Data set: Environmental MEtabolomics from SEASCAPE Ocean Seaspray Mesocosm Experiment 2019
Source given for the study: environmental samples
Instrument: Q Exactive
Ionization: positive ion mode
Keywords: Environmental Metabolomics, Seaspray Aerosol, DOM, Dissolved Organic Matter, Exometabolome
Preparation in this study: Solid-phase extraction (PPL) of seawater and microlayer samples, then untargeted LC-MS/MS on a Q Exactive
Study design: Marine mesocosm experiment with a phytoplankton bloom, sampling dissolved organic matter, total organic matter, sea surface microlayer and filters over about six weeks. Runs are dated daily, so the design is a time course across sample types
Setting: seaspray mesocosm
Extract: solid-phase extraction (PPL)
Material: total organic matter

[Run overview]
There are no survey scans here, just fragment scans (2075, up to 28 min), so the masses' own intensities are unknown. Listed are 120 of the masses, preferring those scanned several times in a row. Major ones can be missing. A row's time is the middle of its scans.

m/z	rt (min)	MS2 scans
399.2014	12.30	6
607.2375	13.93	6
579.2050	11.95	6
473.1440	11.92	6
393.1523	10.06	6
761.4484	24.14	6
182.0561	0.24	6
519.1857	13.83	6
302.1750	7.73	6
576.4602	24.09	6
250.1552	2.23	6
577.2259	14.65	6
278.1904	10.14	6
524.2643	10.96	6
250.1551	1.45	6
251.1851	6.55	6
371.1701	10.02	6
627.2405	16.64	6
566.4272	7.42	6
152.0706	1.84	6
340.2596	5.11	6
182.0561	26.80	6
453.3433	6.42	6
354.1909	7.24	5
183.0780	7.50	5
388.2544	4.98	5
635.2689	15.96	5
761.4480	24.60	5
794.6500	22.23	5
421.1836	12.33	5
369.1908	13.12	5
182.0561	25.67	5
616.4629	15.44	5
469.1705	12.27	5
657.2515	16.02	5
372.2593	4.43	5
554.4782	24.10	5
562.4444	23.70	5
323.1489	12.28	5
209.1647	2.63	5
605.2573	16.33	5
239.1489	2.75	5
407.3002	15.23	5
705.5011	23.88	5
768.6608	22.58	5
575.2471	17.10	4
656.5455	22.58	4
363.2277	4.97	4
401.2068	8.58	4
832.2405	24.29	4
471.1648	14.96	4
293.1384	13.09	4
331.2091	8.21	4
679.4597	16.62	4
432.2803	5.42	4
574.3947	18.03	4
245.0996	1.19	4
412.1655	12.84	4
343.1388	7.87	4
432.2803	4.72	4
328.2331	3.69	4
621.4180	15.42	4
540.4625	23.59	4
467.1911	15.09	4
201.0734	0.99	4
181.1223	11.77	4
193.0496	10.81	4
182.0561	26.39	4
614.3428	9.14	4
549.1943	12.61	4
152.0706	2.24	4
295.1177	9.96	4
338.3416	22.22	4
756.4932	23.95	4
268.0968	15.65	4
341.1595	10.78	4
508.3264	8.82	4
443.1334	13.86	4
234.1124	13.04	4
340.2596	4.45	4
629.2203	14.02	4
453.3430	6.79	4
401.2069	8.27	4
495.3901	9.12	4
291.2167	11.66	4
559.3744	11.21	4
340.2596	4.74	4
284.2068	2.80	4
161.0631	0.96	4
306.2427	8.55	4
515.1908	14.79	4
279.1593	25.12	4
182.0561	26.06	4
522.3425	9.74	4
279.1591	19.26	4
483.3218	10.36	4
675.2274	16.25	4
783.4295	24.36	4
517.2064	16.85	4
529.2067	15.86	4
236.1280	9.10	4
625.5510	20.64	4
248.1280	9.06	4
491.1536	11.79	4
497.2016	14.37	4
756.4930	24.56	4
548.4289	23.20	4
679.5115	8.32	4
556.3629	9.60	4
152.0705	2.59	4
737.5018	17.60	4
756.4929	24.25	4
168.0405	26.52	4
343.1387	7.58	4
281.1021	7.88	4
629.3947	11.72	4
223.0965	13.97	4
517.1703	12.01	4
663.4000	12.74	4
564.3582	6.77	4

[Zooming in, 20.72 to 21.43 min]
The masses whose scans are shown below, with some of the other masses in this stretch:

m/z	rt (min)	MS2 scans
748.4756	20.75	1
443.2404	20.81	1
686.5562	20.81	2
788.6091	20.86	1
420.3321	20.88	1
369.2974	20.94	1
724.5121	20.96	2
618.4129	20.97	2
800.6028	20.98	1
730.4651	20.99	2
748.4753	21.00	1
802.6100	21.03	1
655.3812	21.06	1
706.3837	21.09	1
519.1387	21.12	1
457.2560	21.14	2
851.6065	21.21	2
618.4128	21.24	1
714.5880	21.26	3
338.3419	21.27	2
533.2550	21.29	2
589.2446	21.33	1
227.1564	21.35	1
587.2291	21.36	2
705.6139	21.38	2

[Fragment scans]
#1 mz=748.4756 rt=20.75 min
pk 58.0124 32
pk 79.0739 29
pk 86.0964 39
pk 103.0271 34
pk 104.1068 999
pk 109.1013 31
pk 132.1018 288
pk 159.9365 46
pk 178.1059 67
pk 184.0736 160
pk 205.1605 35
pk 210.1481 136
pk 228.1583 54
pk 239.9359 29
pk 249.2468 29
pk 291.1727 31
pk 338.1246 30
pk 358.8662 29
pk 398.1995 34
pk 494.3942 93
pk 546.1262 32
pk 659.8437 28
Fragments with one fitting formula: 132.1018 C6H14NO2+, 104.1068 C5H14NO+. Possible markers: 104.1068 (choline).

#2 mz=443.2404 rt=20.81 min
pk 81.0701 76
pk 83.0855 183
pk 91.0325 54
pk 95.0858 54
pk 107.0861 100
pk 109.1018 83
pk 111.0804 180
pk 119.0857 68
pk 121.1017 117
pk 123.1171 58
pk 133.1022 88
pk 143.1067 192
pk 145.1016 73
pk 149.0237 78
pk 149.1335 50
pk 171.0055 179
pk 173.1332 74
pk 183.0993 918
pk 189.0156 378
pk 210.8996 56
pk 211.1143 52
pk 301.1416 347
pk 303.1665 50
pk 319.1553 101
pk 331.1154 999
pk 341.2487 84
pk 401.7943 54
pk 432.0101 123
Ion C24H36NaO6+, likely [M+Na]+ of C24H36O6; structure open. (p = 0.94). Class: Benzene and substituted derivatives.
Assigned peaks: 81.0701 C6H9+; 83.0855 C6H11+; 95.0858 C7H11+; 107.0861 C8H11+; 109.1018 C8H13+; 111.0804 C7H11O+; 119.0857 C9H11+; 121.1017 C9H13+; 123.1171 C9H15+; 143.1067 C8H15O2+; 145.1016 C11H13+; 149.0237 C8H5O3+; 173.1332 C13H17+; 183.0993 C8H16NaO3+; 189.0156 C8H6NaO4+; 301.1416 C16H22NaO4+; 331.1154 C16H20NaO6+

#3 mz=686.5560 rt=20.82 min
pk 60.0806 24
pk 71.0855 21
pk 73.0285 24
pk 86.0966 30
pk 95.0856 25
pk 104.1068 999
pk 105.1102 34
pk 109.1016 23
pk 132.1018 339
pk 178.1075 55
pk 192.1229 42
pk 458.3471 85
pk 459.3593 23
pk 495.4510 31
Ion C39H76NO8+, likely [M+H]+ of C39H75NO8; structure open. (p = 0.97). Class: Glycerolipids.
Assigned peaks: 104.1068 C5H14NO+; 132.1018 C6H14NO2+; 178.1075 C7H16NO4+; 192.1229 C8H18NO4+; 458.3471 C25H48NO6+

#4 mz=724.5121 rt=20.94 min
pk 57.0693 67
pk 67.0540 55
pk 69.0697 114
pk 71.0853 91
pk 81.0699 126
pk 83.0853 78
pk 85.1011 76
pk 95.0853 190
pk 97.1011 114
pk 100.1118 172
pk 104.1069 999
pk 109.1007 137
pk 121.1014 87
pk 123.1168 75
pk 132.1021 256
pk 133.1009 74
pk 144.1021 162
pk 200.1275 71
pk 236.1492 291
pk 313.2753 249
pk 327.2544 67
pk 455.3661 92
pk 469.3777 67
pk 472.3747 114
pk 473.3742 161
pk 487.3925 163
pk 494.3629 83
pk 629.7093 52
Ion formula probably C37H75NO10P+. (p = 0.58).
Assigned peaks: 57.0693 C4H9+; 67.0540 C5H7+; 69.0697 C5H9+; 71.0853 C5H11+; 81.0699 C6H9+; 83.0853 C6H11+; 85.1011 C6H13+; 95.0853 C7H11+; 97.1011 C7H13+; 109.1007 C8H13+; 121.1014 C9H13+; 123.1168 C9H15+; 133.1009 C10H13+; 200.1275 C10H18NO3+; 236.1492 C10H22NO5+; 313.2753 C22H35N+•; 473.3742 C27H54O4P+

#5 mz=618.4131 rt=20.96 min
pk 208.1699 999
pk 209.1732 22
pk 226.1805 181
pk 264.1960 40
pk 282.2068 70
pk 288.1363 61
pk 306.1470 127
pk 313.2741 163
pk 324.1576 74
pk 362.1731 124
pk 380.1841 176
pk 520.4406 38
Ranked ion formulas (unconfirmed): C32H61NO8P+, score 0.68. If right, neutral C32H60NO8P, [M+H]+. Assuming C32H61NO8P+: fragment formulas: 380.1841 C16H31NO7P+, 362.1731 C16H29NO6P+, 324.1576 C13H27NO6P+, 313.2741 C19H37O3+, 306.1470 C13H25NO5P+, 288.1363 C13H23NO4P+, 282.2068 C16H28NO3+, 226.1805 C13H24NO2+, 208.1699 C13H22NO+.

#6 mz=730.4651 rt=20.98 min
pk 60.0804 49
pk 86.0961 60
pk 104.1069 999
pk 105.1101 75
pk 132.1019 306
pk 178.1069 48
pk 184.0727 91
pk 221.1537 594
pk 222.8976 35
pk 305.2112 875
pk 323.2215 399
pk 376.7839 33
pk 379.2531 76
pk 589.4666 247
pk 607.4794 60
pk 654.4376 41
Ion formula probably C38H69NO10P+. A better scan would help confirm this. (p = 0.69).
Assigned peaks: 60.0804 C3H10N+; 86.0961 C5H12N+; 104.1069 C5H14NO+; 132.1019 C6H14NO2+; 178.1069 C7H16NO4+; 184.0727 C5H15NO4P+; 221.1537 C14H21O2+; 305.2112 C19H29O3+; 323.2215 C19H31O4+

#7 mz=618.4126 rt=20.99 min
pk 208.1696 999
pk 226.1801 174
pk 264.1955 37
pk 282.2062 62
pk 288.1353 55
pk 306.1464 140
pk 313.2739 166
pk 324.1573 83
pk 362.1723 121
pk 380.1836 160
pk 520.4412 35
Ranked ion formulas (unconfirmed): C32H61NO8P+, score 0.68. If right, neutral C32H60NO8P, [M+H]+. Assuming C32H61NO8P+: fragments: 380.1836 C16H31NO7P+, 362.1723 C16H29NO6P+, 324.1573 C13H27NO6P+, 313.2739 C19H37O3+, 306.1464 C13H25NO5P+, 288.1353 C13H23NO4P+, 282.2062 C16H28NO3+, 226.1801 C13H24NO2+, 208.1696 C13H22NO+.

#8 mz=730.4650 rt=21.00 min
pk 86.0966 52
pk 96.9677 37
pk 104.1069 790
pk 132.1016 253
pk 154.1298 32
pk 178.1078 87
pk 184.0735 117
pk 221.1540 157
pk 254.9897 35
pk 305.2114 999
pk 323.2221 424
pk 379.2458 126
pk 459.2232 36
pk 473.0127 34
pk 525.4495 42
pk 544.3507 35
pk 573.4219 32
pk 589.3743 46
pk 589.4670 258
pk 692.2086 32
Ion formula probably C38H69NO10P+. A better scan would help confirm this. (p = 0.69).
Assigned peaks: 86.0966 C5H12N+; 104.1069 C5H14NO+; 132.1016 C6H14NO2+; 178.1078 C7H16NO4+; 184.0735 C5H15NO4P+; 221.1540 C14H21O2+; 305.2114 C19H29O3+; 323.2221 C19H31O4+

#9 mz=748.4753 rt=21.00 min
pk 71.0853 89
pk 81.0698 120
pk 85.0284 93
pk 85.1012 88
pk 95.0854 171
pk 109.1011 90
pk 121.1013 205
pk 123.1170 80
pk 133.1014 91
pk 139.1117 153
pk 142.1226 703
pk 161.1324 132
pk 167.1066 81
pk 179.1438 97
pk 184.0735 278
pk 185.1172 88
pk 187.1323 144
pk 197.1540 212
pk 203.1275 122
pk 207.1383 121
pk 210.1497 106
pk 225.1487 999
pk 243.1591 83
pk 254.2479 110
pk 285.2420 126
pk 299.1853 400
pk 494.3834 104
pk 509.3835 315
Ion formula probably C38H71NO11P+. Another ion of the same compound would help confirm this. (p = 0.66).
Assigned peaks: 71.0853 C5H11+; 81.0698 C6H9+; 85.0284 C4H5O2+; 85.1012 C6H13+; 95.0854 C7H11+; 109.1011 C8H13+; 121.1013 C9H13+; 123.1170 C9H15+; 133.1014 C10H13+; 139.1117 C9H15O+; 142.1226 C8H16NO+; 161.1324 C12H17+; 167.1066 C10H15O2+; 179.1438 C12H19O+; 184.0735 C5H15NO4P+; 185.1172 C10H17O3+; 187.1323 C10H19O3+; 197.1540 C12H21O2+; 203.1275 C10H19O4+; 207.1383 C13H19O2+; 210.1497 C12H20NO2+; 225.1487 C13H21O3+; 243.1591 C13H23O4+; 254.2479 C16H32NO+; 285.2420 C17H33O3+; 299.1853 C16H27O5+; 494.3834 C29H52NO5+; 509.3835 C30H53O6+

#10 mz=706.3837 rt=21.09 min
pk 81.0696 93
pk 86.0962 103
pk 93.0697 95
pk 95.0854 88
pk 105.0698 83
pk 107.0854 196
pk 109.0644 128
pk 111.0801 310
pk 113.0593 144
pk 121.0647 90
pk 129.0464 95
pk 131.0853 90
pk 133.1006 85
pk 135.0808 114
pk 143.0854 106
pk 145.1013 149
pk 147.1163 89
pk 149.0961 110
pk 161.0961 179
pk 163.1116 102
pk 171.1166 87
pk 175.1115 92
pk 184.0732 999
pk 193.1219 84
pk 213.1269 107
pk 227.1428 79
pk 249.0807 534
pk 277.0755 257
Ranked ion formulas (unconfirmed): C34H62NO10P2+, score 0.18. Fragments with one fitting formula: 171.1166 C13H15+, 163.1116 C11H15O+, 149.0961 C10H13O+, 147.1163 C11H15+, 145.1013 C11H13+, 143.0854 C11H11+, 135.0808 C9H11O+, 133.1006 C10H13+, 131.0853 C10H11+, 121.0647 C8H9O+, 113.0593 C6H9O2+, 111.0801 C7H11O+, 109.0644 C7H9O+, 107.0854 C8H11+, 105.0698 C8H9+, 95.0854 C7H11+, 93.0697 C7H9+, 86.0962 C5H12N+, 81.0696 C6H9+.

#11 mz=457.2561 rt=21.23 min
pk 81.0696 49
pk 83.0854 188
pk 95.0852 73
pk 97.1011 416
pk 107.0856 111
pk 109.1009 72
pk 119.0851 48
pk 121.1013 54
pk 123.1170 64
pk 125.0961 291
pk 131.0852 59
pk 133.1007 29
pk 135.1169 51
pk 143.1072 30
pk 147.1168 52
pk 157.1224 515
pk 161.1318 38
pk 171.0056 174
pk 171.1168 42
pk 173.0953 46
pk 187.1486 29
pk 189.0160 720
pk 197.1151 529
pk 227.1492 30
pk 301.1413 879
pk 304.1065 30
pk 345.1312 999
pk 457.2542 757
Ion C25H38NaO6+, likely [M+Na]+ of C25H38O6; structure open. (p = 0.94). Class: Benzene and substituted derivatives.
Assigned peaks: 81.0696 C6H9+; 83.0854 C6H11+; 95.0852 C7H11+; 97.1011 C7H13+; 107.0856 C8H11+; 109.1009 C8H13+; 119.0851 C9H11+; 121.1013 C9H13+; 123.1170 C9H15+; 125.0961 C8H13O+; 131.0852 C10H11+; 135.1169 C10H15+; 147.1168 C11H15+; 157.1224 C9H17O2+; 171.1168 C13H15+; 173.0953 C12H13O+; 189.0160 C8H6NaO4+; 197.1151 C9H18NaO3+; 301.1413 C16H22NaO4+; 345.1312 C17H22NaO6+; 457.2542 precursor

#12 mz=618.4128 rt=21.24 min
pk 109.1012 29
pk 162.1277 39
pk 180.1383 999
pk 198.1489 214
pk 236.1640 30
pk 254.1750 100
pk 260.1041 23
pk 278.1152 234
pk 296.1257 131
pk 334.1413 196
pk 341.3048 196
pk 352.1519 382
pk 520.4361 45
Ranked ion formulas (unconfirmed): C32H61NO8P+, score 0.47.

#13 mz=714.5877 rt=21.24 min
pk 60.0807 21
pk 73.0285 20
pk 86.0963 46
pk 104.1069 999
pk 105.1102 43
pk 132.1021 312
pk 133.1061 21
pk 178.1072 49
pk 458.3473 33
Ion formula probably C41H80NO8+.
Assigned peaks: 86.0963 C5H12N+; 104.1069 C5H14NO+; 132.1021 C6H14NO2+; 178.1072 C7H16NO4+

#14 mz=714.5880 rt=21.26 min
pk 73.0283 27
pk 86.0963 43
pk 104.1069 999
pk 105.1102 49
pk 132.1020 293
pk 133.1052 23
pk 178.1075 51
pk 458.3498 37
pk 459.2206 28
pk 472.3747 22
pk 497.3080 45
Ion formula probably C41H80NO8+.
Assigned peaks: 86.0963 C5H12N+; 104.1069 C5H14NO+; 132.1020 C6H14NO2+; 178.1075 C7H16NO4+

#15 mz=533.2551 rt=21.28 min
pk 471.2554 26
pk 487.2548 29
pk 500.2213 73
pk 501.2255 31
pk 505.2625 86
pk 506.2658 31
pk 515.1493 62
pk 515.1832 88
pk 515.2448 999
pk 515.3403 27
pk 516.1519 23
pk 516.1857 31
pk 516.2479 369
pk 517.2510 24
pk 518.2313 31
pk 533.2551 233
Ion C33H33N4O3+, likely [M+H]+ of C33H32N4O3; structure open. (p = 0.75). Class: Tetrapyrroles and derivatives. A better scan would help confirm this.
Assigned peaks: 515.2448 C33H31N4O2+; 533.2551 precursor

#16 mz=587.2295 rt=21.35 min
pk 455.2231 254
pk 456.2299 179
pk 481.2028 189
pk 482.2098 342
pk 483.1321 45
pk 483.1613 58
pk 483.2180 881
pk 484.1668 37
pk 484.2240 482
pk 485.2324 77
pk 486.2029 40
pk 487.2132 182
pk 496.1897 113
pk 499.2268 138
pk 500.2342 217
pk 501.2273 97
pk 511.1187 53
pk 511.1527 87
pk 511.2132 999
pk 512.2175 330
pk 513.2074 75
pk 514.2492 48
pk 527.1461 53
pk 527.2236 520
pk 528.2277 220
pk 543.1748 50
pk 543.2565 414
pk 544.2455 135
Ion formula probably C35H31N4O5+. (p = 0.51).
Assigned peaks: 455.2231 C31H27N4+; 456.2299 C31H28N4+•; 481.2028 C32H25N4O+; 483.1613 C34H19N4+; 483.2180 C32H27N4O+; 485.2324 C32H29N4O+; 487.2132 C31H27N4O2+; 496.1897 C34H26NO3+; 500.2342 C33H30N3O2+; 501.2273 C32H29N4O2+; 511.2132 C33H27N4O2+

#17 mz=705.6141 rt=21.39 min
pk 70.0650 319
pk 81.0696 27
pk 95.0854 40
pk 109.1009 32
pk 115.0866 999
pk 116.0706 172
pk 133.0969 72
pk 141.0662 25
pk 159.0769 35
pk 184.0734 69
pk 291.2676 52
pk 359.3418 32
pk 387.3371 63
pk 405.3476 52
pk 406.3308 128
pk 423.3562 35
Ion C43H81N2O5+, likely [M+H]+ of C43H80N2O5; structure open. (p = 0.96).
Assigned peaks: 70.0650 C4H8N+; 95.0854 C7H11+; 115.0866 C5H11N2O+; 116.0706 C5H10NO2+; 133.0969 C5H13N2O2+; 291.2676 C20H35O+; 387.3371 C25H43N2O+; 405.3476 C25H45N2O2+; 406.3308 C25H44NO3+
Structure candidates for C43H80N2O5 [M+H]+, most likely first: 17% CCCCCCCCC=CCCCCCCCC(=O)OC(C=CCCCCCCCC)CCCCCCCCC(=O)NC(CCCN)C(=O)O; 8% CCCCCCCCC=CCCCCCCCC(=O)OC(CCCCCCCC=CCCCCCCCC)CC(=O)NC(CCCN)C(=O)O (in silico); 4% CCCCCCC=CCC=CCCCCCCCCCC(=O)OC(CCCCCCCC)CCCCCCCC(=O)NC(CCCN)C(=O)O; 71% something else

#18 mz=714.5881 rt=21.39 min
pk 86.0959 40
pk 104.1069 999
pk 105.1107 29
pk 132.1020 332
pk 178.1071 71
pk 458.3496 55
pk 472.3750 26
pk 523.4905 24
Ion formula probably C41H80NO8+.
Assigned peaks: 86.0959 C5H12N+; 104.1069 C5H14NO+; 132.1020 C6H14NO2+; 178.1071 C7H16NO4+

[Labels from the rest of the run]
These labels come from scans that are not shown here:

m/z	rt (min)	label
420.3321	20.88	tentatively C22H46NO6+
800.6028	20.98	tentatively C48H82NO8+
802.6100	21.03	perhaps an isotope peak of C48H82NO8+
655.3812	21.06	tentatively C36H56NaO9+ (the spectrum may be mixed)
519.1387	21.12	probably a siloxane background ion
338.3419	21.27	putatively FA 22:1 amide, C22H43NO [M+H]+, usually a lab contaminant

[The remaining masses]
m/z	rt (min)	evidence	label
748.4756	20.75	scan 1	unknown
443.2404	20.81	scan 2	probably C24H36O6 [M+Na]+
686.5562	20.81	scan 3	probably C39H75NO8 [M+H]+
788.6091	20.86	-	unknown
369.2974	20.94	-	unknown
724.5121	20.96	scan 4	tentatively C37H75NO10P+
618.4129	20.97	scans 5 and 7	unknown
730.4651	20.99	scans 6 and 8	tentatively C38H69NO10P+
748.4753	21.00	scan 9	tentatively C38H71NO11P+
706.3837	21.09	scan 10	unknown
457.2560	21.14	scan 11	probably C25H38O6 [M+Na]+
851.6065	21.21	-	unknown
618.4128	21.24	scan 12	unknown
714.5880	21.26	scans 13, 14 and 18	tentatively C41H80NO8+
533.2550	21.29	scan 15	probably C33H32N4O3 [M+H]+
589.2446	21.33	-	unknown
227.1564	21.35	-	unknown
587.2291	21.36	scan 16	tentatively C35H31N4O5+
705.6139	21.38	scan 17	probably C43H80N2O5 [M+H]+